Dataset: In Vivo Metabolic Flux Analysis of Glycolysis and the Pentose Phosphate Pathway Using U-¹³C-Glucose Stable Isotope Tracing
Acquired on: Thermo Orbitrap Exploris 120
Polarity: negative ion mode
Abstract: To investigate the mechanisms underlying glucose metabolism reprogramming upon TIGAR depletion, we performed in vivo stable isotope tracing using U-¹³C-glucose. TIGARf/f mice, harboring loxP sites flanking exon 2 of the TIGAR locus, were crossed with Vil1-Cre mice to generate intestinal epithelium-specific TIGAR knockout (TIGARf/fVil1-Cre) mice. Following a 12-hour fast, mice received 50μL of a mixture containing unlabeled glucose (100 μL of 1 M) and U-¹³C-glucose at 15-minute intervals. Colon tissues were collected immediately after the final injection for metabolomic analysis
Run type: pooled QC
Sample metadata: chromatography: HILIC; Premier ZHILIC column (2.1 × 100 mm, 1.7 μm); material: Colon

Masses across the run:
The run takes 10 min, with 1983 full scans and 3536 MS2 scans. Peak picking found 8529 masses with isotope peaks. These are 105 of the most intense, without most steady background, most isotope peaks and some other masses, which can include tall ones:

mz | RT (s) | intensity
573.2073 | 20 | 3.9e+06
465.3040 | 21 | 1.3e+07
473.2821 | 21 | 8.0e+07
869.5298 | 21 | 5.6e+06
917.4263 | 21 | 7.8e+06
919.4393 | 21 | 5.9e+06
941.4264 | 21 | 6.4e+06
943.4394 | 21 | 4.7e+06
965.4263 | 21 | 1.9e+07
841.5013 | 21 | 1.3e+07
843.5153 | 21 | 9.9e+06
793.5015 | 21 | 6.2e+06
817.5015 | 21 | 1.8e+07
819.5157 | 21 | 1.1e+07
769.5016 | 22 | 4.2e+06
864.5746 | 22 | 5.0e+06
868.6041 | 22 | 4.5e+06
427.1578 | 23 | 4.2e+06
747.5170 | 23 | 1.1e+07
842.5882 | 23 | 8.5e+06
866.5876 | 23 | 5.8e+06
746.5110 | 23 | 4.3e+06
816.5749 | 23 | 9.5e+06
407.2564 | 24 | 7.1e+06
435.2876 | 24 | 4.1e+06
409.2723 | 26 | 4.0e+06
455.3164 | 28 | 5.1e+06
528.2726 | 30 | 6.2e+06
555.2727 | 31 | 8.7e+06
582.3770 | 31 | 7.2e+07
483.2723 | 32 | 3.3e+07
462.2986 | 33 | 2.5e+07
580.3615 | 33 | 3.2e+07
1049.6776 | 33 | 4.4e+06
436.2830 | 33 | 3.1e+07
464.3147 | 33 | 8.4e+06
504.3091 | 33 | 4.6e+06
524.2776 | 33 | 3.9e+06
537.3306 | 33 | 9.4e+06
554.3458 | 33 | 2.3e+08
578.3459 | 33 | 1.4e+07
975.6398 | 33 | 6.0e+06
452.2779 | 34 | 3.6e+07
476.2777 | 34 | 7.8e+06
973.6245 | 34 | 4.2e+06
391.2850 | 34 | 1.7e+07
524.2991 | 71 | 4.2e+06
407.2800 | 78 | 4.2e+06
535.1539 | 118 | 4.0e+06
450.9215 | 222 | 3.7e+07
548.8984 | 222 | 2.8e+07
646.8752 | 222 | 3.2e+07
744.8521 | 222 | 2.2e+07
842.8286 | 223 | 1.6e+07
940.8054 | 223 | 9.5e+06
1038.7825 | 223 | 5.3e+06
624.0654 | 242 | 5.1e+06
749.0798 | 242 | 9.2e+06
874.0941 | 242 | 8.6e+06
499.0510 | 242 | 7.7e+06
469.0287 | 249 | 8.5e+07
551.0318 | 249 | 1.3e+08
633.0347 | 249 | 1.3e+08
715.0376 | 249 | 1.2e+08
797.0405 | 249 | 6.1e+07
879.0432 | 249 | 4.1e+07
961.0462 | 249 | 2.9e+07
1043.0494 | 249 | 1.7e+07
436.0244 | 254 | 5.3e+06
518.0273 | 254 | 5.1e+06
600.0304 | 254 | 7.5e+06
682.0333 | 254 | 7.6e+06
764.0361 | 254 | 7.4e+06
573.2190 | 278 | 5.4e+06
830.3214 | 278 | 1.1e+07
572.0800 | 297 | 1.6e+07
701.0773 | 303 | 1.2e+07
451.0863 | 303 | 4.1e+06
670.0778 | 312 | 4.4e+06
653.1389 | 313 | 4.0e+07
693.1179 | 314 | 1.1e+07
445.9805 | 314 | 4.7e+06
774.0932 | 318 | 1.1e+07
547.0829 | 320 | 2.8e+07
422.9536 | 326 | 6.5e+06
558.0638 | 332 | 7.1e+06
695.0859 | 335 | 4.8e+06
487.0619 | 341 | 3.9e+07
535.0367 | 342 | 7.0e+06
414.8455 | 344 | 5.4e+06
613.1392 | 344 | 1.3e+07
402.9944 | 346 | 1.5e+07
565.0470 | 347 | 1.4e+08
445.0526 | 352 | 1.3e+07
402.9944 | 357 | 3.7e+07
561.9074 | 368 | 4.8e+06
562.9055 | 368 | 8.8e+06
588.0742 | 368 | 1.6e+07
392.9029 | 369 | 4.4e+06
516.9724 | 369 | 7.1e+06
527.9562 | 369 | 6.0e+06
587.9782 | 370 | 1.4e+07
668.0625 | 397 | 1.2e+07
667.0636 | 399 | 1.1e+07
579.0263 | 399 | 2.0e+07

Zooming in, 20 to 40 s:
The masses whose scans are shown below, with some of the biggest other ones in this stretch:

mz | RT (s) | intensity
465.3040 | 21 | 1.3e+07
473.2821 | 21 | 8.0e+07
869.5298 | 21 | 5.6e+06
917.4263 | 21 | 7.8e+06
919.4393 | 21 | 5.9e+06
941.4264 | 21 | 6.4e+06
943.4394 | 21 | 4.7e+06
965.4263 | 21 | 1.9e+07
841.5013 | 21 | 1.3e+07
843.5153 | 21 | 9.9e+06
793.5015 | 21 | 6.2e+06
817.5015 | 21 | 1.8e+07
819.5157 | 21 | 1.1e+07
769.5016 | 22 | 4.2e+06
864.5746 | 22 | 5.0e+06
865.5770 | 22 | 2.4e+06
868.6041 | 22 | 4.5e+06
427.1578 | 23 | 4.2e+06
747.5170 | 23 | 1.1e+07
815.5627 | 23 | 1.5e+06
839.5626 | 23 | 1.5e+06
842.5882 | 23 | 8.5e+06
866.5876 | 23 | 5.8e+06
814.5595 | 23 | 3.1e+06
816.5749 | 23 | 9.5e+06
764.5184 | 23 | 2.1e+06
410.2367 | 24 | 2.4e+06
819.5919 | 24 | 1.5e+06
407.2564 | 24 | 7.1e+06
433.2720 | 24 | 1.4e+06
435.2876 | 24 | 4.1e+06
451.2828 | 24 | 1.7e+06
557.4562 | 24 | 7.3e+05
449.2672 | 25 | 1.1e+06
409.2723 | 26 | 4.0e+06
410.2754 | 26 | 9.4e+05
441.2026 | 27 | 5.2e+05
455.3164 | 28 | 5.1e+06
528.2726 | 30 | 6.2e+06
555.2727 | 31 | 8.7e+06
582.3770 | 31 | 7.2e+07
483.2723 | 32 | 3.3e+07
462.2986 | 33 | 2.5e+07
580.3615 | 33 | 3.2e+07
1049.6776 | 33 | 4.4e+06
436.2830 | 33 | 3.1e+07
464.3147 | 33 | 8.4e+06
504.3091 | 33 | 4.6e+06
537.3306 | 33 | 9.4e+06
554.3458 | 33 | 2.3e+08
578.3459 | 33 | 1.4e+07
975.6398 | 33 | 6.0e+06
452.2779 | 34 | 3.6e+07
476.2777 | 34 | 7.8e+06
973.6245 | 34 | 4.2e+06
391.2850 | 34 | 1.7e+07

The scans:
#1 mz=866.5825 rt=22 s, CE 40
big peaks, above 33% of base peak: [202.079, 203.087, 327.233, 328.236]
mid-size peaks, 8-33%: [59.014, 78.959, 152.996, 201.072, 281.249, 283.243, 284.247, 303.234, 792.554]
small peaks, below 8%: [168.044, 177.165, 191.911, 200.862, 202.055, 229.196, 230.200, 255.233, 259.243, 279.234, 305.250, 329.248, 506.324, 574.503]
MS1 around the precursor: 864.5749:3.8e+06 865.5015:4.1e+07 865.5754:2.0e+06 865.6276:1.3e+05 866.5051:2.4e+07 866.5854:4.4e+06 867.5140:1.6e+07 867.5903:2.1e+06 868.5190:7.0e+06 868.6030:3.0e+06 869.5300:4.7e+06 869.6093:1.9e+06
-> Tentatively the lipid PC 38:6 (C46H80NO8P, [M+CH3COO]-). The selected precursor is its M+2 isotope peak. Confidence 0.60. The spectrum may be mixed.

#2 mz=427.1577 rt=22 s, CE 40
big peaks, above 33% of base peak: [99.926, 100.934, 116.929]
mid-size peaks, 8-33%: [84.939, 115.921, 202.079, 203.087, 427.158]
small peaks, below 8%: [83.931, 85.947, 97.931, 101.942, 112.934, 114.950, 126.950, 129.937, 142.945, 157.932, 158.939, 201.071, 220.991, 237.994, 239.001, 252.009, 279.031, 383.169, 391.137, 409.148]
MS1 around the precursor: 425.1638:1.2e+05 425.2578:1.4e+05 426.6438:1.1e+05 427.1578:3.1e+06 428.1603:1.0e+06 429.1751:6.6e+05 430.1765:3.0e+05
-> Likely iron adduct ion: FeC15H35N2O6S-. Confidence 0.59.

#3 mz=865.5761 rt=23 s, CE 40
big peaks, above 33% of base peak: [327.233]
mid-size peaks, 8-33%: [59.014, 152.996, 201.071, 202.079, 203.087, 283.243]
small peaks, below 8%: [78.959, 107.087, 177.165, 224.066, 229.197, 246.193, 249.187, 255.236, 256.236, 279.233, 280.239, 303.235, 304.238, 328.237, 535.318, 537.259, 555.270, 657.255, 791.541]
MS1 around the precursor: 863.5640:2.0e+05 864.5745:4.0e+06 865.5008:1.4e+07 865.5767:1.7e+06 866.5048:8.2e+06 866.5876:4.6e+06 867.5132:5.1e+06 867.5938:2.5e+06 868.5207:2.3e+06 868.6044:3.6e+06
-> Probably PC 38:6, C46H80NO8P, as [M+CH3COO]-. The selected precursor is its M+1 isotope peak. Confidence 0.76. The spectrum may be mixed.

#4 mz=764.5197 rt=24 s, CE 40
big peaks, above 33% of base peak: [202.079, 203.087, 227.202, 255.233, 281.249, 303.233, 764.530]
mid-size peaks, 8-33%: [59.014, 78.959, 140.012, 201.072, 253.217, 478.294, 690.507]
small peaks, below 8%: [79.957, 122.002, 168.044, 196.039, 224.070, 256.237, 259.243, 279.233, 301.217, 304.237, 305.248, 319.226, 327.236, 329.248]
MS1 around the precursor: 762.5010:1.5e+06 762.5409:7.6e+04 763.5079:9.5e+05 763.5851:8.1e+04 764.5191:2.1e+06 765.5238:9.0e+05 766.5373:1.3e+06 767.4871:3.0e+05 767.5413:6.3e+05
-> C43H75NO8P-; most likely C43H76NO8P as [M-H]-. No structure assigned. Confidence 0.79. Likely class: Glycerophospholipids.
Annotated peaks:
59.014 = C2H3O2-
78.959 = O3P-
140.012 = C2H7NO4P-
196.039 = C5H11NO5P-
227.202 = C14H27O2-
253.217 = C16H29O2-
255.233 = C16H31O2-
259.243 = C19H31-
279.233 = C18H31O2-
281.249 = C18H33O2-
301.217 = C20H29O2-
303.233 = C20H31O2-
305.248 = C20H33O2-
329.248 = C22H33O2-
478.294 = C23H45NO7P-
764.530 = C43H75NO8P- (precursor)

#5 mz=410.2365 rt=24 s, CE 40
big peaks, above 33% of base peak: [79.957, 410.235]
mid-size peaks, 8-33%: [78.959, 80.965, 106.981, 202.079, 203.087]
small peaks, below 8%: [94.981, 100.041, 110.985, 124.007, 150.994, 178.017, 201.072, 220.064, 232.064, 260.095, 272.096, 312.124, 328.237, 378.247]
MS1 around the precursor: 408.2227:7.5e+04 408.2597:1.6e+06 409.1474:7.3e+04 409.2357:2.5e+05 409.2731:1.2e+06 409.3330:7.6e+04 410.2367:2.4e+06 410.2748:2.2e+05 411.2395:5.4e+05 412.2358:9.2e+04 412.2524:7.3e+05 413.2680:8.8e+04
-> Tentatively the lipid FA 20:4 amide of taurine (C22H37NO4S, [M-H]-). Confidence 0.62.
Annotated peaks:
80.965 = HO3S-
106.981 = C2H3O3S-
124.007 = C2H6NO3S-
410.235 = C22H36NO4S- (precursor)

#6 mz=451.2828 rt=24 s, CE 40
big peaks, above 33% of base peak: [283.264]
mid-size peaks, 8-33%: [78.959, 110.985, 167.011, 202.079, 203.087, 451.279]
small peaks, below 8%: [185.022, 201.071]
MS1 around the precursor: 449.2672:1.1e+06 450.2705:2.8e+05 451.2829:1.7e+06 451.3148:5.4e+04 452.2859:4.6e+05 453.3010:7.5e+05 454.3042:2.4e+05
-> [M-H]- of C22H45O7P; probably CCCCCCCCCCCCCCCCCC(=O)OCC(O)COP(=O)(O)OC or a near isomer. Confidence 0.70. Likely class: Glycerophospholipids.
Annotated peaks:
78.959 = O3P-
110.985 = CH4O4P-
167.011 = C4H8O5P-
283.264 = C18H35O2-
451.279 = C22H44O7P- (precursor)

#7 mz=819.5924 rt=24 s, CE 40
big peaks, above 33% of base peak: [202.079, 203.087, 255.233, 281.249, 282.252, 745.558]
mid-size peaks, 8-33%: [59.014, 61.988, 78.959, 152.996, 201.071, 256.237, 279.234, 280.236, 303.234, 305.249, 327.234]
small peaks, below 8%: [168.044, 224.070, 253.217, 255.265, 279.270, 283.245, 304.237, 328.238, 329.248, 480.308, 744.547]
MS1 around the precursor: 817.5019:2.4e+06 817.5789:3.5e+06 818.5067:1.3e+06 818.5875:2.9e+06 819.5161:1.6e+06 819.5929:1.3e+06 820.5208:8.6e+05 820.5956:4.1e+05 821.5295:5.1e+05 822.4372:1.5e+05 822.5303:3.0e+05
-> Best ion formula, uncertain: C55H79O5-. Another ion of the same compound would help confirm this. Confidence 0.67. The spectrum may be mixed.
Annotated peaks:
59.014 = C2H3O2-
255.233 = C16H31O2-
279.234 = C18H31O2-
281.249 = C18H33O2-
305.249 = C20H33O2-
329.248 = C22H33O2-
745.558 = C52H73O3- (C3H6O2 lost)

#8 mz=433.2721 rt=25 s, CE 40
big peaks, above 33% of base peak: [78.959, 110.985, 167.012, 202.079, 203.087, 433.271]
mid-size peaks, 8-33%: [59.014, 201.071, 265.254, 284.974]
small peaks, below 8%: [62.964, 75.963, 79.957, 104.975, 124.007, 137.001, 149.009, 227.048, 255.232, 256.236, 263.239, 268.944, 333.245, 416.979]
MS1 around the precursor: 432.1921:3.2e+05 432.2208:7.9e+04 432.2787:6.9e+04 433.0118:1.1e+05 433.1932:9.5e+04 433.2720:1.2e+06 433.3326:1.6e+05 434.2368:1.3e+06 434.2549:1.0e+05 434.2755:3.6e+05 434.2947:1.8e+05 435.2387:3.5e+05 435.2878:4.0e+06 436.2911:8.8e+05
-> [M-H-H2O]- of C22H45O7P; a weak lead is CCCCCCCCCCCCCCCCCC(=O)OCC(O)COP(=O)(O)OC or something close to it. Confidence 0.60. Likely class: Glycerophospholipids. Another ion of the same compound would help confirm this.
Annotated peaks:
59.014 = C2H3O2-
78.959 = O3P-
110.985 = CH4O4P-
167.012 = C4H8O5P-
227.048 = C10H12O4P-
255.232 = C16H31O2-
265.254 = C18H33O-
333.245 = C21H33O3-
433.271 = C22H42O6P- (precursor)

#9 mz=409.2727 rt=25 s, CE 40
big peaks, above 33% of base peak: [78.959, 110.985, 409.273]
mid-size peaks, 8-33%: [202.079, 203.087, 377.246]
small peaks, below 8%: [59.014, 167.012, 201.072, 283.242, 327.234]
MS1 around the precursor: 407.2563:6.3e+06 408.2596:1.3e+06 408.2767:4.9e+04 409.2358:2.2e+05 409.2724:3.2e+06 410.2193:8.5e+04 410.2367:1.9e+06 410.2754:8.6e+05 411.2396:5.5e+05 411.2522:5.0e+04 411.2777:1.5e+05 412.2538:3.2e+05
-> [M-H]- of C20H43O6P; a weak lead is mlpa(O-16:0), CCCCCCCCCCCCCCCCOCC(O)COP(=O)(O)OC or something close to it. Confidence 0.51.
Annotated peaks:
78.959 = O3P-
110.985 = CH4O4P-
377.246 = C19H38O5P- (CH4O lost)
409.273 = C20H42O6P- (precursor)
Chance of each structure for C20H43O6P [M-H]-:
mlpa(O-16:0), CCCCCCCCCCCCCCCCOCC(O)COP(=O)(O)OC 41%
CCCCCCCCCCCCCCCCOCC(CO)OP(=O)(O)OC (in silico) 4%
2,3-dioctoxypropyl methyl hydrogen phosphate, CCCCCCCCOCC(COP(=O)(O)OC)OCCCCCCCC 4%
not listed 51%

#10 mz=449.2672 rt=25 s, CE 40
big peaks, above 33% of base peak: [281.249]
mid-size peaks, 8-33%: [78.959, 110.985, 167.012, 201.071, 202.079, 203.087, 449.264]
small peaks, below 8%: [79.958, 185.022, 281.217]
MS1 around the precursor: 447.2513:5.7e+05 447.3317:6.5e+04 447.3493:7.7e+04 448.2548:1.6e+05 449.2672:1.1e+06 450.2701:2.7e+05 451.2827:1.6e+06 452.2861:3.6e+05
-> [M-H]- of C22H43O7P; a weak lead is CCCCCCCCC=CCCCCCCCC(=O)OCC(O)COP(=O)(O)OC or something close to it. Confidence 0.65. Likely class: Glycerophospholipids.
Annotated peaks:
78.959 = O3P-
110.985 = CH4O4P-
167.012 = C4H8O5P-
281.249 = C18H33O2-
449.264 = C22H42O7P- (precursor)

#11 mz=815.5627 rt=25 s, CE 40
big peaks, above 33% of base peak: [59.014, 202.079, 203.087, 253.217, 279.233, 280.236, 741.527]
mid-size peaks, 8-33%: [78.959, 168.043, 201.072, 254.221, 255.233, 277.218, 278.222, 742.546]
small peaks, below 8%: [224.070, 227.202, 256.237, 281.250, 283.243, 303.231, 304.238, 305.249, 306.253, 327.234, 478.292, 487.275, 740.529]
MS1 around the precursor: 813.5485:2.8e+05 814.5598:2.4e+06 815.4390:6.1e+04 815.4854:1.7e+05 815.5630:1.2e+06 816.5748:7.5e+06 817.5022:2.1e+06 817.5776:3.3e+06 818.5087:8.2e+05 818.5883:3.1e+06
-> The ion is C44H81NO10P-. Confidence 0.97. Likely class: Glycerophospholipids. The selected precursor is its M+1 isotope peak.

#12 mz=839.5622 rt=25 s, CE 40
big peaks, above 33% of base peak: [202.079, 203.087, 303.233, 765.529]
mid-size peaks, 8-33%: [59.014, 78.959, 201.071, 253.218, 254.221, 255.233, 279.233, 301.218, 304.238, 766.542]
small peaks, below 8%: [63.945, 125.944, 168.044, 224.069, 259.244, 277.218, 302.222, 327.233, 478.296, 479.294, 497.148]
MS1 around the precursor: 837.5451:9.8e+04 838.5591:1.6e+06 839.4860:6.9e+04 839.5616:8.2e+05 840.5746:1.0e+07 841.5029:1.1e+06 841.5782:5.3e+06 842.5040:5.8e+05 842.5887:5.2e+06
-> Probably PC 36:5, C44H78NO8P, as [M+CH3COO]-. The selected precursor is its M+1 isotope peak. Confidence 0.85.

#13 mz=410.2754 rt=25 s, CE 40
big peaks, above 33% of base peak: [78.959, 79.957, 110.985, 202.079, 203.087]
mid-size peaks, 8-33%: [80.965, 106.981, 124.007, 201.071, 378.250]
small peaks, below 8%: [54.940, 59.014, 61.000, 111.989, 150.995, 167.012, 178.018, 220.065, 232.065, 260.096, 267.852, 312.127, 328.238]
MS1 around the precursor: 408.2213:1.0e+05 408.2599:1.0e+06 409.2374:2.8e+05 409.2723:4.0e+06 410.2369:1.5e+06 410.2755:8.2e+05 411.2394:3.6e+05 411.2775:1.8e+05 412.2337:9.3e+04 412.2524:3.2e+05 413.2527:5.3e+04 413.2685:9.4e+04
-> The ion is C20H42O6P-. The selected precursor is its M+1 isotope peak. The spectrum may be mixed.

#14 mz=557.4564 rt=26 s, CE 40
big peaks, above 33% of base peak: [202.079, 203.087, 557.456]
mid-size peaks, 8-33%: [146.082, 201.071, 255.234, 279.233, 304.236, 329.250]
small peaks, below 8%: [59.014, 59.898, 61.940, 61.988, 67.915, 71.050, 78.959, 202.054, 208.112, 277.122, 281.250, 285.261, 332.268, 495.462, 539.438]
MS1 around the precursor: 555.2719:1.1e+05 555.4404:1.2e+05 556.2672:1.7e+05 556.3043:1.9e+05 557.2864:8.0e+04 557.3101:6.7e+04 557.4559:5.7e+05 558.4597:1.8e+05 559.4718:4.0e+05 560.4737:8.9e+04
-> Ranked ion formulas (unconfirmed): C36H61O4- 0.93. The first would be C36H62O4 as [M-H]-. If C36H61O4-: assigned ions: 329.250 C22H33O2-, 279.233 C18H31O2-, 255.234 C16H31O2-, 71.050 C4H7O-, 59.014 C2H3O2-.

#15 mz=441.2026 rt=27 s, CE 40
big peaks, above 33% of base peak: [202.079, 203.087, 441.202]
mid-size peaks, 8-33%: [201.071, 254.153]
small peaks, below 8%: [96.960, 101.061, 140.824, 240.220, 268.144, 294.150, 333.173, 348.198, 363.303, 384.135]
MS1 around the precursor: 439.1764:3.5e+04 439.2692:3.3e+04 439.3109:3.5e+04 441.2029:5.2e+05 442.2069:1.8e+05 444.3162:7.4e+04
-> Level 4: C24H30N2O6 | [M-H]-.
Annotated peaks:
101.061 = C5H9O2-
254.153 = C14H22O4-•
294.150 = C19H20NO2-
441.202 = C24H29N2O6- (precursor)

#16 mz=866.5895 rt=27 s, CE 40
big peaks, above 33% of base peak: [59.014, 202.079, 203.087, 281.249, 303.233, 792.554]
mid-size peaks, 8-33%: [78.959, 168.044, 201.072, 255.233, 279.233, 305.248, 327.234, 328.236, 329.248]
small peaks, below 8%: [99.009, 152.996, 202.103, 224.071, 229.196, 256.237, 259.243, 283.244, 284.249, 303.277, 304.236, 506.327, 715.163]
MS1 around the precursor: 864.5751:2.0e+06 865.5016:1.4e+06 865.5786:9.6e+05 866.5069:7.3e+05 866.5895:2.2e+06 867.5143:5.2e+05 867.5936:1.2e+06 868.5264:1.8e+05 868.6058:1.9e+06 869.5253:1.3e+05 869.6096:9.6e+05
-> The fragments point to phosphatidylcholine: PC 18:1_20:4, C46H82NO8P, [M+CH3COO]-.
Annotated peaks:
59.014 = C2H3O2-
78.959 = O3P-
99.009 = C4H3O3-
152.996 = C3H6O5P-
168.044 = C4H11NO4P-
224.071 = C14H10NO2-
255.233 = C16H31O2-
259.243 = C19H31-
279.233 = C18H31O2-
281.249 = C18H33O2-
303.233 = C20H31O2-
305.248 = C20H33O2-
327.234 = C22H31O2-
329.248 = C22H33O2-
792.554 = C45H79NO8P- (C3H6O2 lost)

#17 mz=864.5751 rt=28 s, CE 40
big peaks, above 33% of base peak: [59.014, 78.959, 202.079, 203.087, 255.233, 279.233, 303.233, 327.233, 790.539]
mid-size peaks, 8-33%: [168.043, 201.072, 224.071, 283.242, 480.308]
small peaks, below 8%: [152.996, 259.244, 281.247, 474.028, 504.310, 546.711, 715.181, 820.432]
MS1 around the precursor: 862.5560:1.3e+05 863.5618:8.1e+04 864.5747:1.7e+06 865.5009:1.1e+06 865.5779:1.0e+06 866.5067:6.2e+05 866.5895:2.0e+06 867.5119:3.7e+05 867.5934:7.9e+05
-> Lipid: PC 38:6 (C46H80NO8P, [M+CH3COO]-).
Annotated peaks:
59.014 = C2H3O2-
78.959 = O3P-
152.996 = C3H6O5P-
168.043 = C4H11NO4P-
255.233 = C16H31O2-
279.233 = C18H31O2-
283.242 = C21H31-
303.233 = C20H31O2-
327.233 = C22H31O2-
480.308 = C27H44O7-•
504.310 = C25H47NO7P-
790.539 = C45H77NO8P- (C3H6O2 lost)

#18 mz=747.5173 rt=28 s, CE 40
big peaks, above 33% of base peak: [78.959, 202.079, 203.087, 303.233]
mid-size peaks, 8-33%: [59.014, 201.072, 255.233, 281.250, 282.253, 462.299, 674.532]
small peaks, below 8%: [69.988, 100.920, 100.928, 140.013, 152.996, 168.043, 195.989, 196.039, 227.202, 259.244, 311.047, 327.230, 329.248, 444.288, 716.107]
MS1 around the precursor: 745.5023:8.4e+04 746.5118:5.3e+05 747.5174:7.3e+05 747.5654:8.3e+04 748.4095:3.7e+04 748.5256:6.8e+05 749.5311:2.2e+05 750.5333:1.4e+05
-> phosphatidylglycerol (or its isomer BMP); PG 16:0_18:1; C40H77O10P; [M-H]-.
Annotated peaks:
59.014 = C2H3O2-
78.959 = O3P-
152.996 = C3H6O5P-
255.233 = C16H31O2-
259.244 = C19H31-
303.233 = C20H31O2-
327.230 = C15H36O5P-
329.248 = C22H33O2-

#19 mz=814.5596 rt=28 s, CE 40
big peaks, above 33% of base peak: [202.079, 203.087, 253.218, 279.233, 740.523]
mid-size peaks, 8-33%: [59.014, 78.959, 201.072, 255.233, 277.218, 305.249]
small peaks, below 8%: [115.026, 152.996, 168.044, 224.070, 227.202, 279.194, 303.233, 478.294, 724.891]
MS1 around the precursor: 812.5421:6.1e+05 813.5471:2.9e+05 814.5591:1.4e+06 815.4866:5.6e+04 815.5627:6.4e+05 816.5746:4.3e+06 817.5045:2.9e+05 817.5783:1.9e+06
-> Fragments are those of a phosphatidylcholine. Mass fits PC 16:1_18:2, C42H78NO8P, as [M+CH3COO]-.
Annotated peaks:
59.014 = C2H3O2-
78.959 = O3P-
168.044 = C4H11NO4P-
224.070 = C7H15NO5P-
227.202 = C14H27O2-
253.218 = C16H29O2-
255.233 = C16H31O2-
277.218 = C18H29O2-
279.233 = C18H31O2-
303.233 = C20H31O2-
305.249 = C20H33O2-
740.523 = C41H75NO8P- (C3H6O2 lost)

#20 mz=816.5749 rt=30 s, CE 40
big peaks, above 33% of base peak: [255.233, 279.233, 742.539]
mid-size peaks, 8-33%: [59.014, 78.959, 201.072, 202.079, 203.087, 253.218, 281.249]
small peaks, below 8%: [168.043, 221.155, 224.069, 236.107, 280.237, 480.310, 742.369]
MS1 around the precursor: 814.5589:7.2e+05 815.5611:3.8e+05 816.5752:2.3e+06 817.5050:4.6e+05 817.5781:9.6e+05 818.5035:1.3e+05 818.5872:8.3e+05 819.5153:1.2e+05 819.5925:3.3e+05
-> Level 3: PC 16:0_18:2 | C42H80NO8P | [M+CH3COO]-.
Annotated peaks:
59.014 = C2H3O2-
78.959 = O3P-
168.043 = C4H11NO4P-
253.218 = C16H29O2-
255.233 = C16H31O2-
279.233 = C18H31O2-
281.249 = C18H33O2-
742.539 = C41H77NO8P- (C3H6O2 lost)

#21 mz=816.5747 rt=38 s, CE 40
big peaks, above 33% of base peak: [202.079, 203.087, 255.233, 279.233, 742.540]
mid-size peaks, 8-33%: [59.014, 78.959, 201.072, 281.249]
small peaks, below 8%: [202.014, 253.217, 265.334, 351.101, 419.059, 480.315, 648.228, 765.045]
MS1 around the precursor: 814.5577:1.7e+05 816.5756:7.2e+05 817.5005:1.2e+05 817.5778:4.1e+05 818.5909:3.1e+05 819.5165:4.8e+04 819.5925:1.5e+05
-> Lipid: PC 16:0_18:2 (C42H80NO8P, [M+CH3COO]-).
Annotated peaks:
59.014 = C2H3O2-
78.959 = O3P-
253.217 = C16H29O2-
255.233 = C16H31O2-
279.233 = C18H31O2-
281.249 = C18H33O2-
742.540 = C41H77NO8P- (C3H6O2 lost)

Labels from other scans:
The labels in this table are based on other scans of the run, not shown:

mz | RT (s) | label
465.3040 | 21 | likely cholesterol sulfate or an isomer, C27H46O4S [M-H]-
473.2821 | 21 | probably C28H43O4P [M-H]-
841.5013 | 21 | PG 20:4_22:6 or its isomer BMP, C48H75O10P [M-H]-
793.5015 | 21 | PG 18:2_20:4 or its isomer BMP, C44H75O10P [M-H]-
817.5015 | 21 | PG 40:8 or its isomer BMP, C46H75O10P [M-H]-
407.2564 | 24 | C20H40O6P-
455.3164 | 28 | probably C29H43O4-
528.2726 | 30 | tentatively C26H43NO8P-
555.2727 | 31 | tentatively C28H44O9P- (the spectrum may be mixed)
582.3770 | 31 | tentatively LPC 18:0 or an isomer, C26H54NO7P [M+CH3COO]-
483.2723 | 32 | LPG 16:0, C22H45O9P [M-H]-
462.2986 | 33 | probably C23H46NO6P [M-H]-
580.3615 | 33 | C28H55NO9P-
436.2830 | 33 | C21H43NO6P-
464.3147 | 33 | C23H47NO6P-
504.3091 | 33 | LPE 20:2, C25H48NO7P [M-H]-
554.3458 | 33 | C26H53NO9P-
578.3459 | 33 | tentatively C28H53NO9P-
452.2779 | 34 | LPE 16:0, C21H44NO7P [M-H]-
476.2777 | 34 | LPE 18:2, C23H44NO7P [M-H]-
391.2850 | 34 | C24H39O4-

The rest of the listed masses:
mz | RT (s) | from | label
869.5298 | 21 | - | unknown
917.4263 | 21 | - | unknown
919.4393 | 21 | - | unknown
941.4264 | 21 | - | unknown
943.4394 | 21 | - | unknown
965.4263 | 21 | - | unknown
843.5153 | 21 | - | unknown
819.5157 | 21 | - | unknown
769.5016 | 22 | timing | probably [M+Na-2H]- of the molecule that gives 747.5170 (PG 16:0_18:1 or its isomer BMP)
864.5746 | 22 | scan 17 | PC 38:6, C46H80NO8P [M+CH3COO]-
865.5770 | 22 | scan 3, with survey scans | probably an isotope peak of 864.5746
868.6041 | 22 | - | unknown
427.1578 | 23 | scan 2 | probably an iron adduct ion
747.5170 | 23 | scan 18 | PG 16:0_18:1 or its isomer BMP, C40H77O10P [M-H]-
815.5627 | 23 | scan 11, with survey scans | probably an isotope peak of 814.5595
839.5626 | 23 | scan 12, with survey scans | probably an isotope peak of 838.5592
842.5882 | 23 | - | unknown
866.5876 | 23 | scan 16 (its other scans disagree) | PC 18:1_20:4, C46H82NO8P [M+CH3COO]-
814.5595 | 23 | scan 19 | PC 16:1_18:2, C42H78NO8P [M+CH3COO]-
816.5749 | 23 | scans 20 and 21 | PC 16:0_18:2, C42H80NO8P [M+CH3COO]-
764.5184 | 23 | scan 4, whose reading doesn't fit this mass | unknown
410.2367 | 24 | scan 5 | tentatively FA 20:4 amide of taurine, C22H37NO4S [M-H]-
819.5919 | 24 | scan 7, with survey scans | probably an isotope peak of 818.5876, and not the ion that its scan alone suggests
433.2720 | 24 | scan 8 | tentatively CCCCCCCCCCCCCCCCCC(=O)OCC(O)COP(=O)(O)OC or an isomer, C22H45O7P [M-H-H2O]-
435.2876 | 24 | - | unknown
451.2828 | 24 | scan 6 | likely CCCCCCCCCCCCCCCCCC(=O)OCC(O)COP(=O)(O)OC or an isomer, C22H45O7P [M-H]-
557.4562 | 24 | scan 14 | unknown
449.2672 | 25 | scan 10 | tentatively CCCCCCCCC=CCCCCCCCC(=O)OCC(O)COP(=O)(O)OC or an isomer, C22H43O7P [M-H]-
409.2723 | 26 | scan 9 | tentatively mlpa(O-16:0) or an isomer, C20H43O6P [M-H]-
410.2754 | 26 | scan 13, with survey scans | probably an isotope peak of 409.2723
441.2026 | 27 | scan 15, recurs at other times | probably C24H30N2O6 [M-H]- (perhaps background, or a peak's tail)
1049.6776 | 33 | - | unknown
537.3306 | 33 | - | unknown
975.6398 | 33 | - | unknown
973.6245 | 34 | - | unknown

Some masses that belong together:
- At 23 s, 2 masses probably come from one molecule, PG 16:0_18:1 or its isomer BMP (C40H77O10P): 747.5170 [M-H]- and 769.5016 [M+Na-2H]-.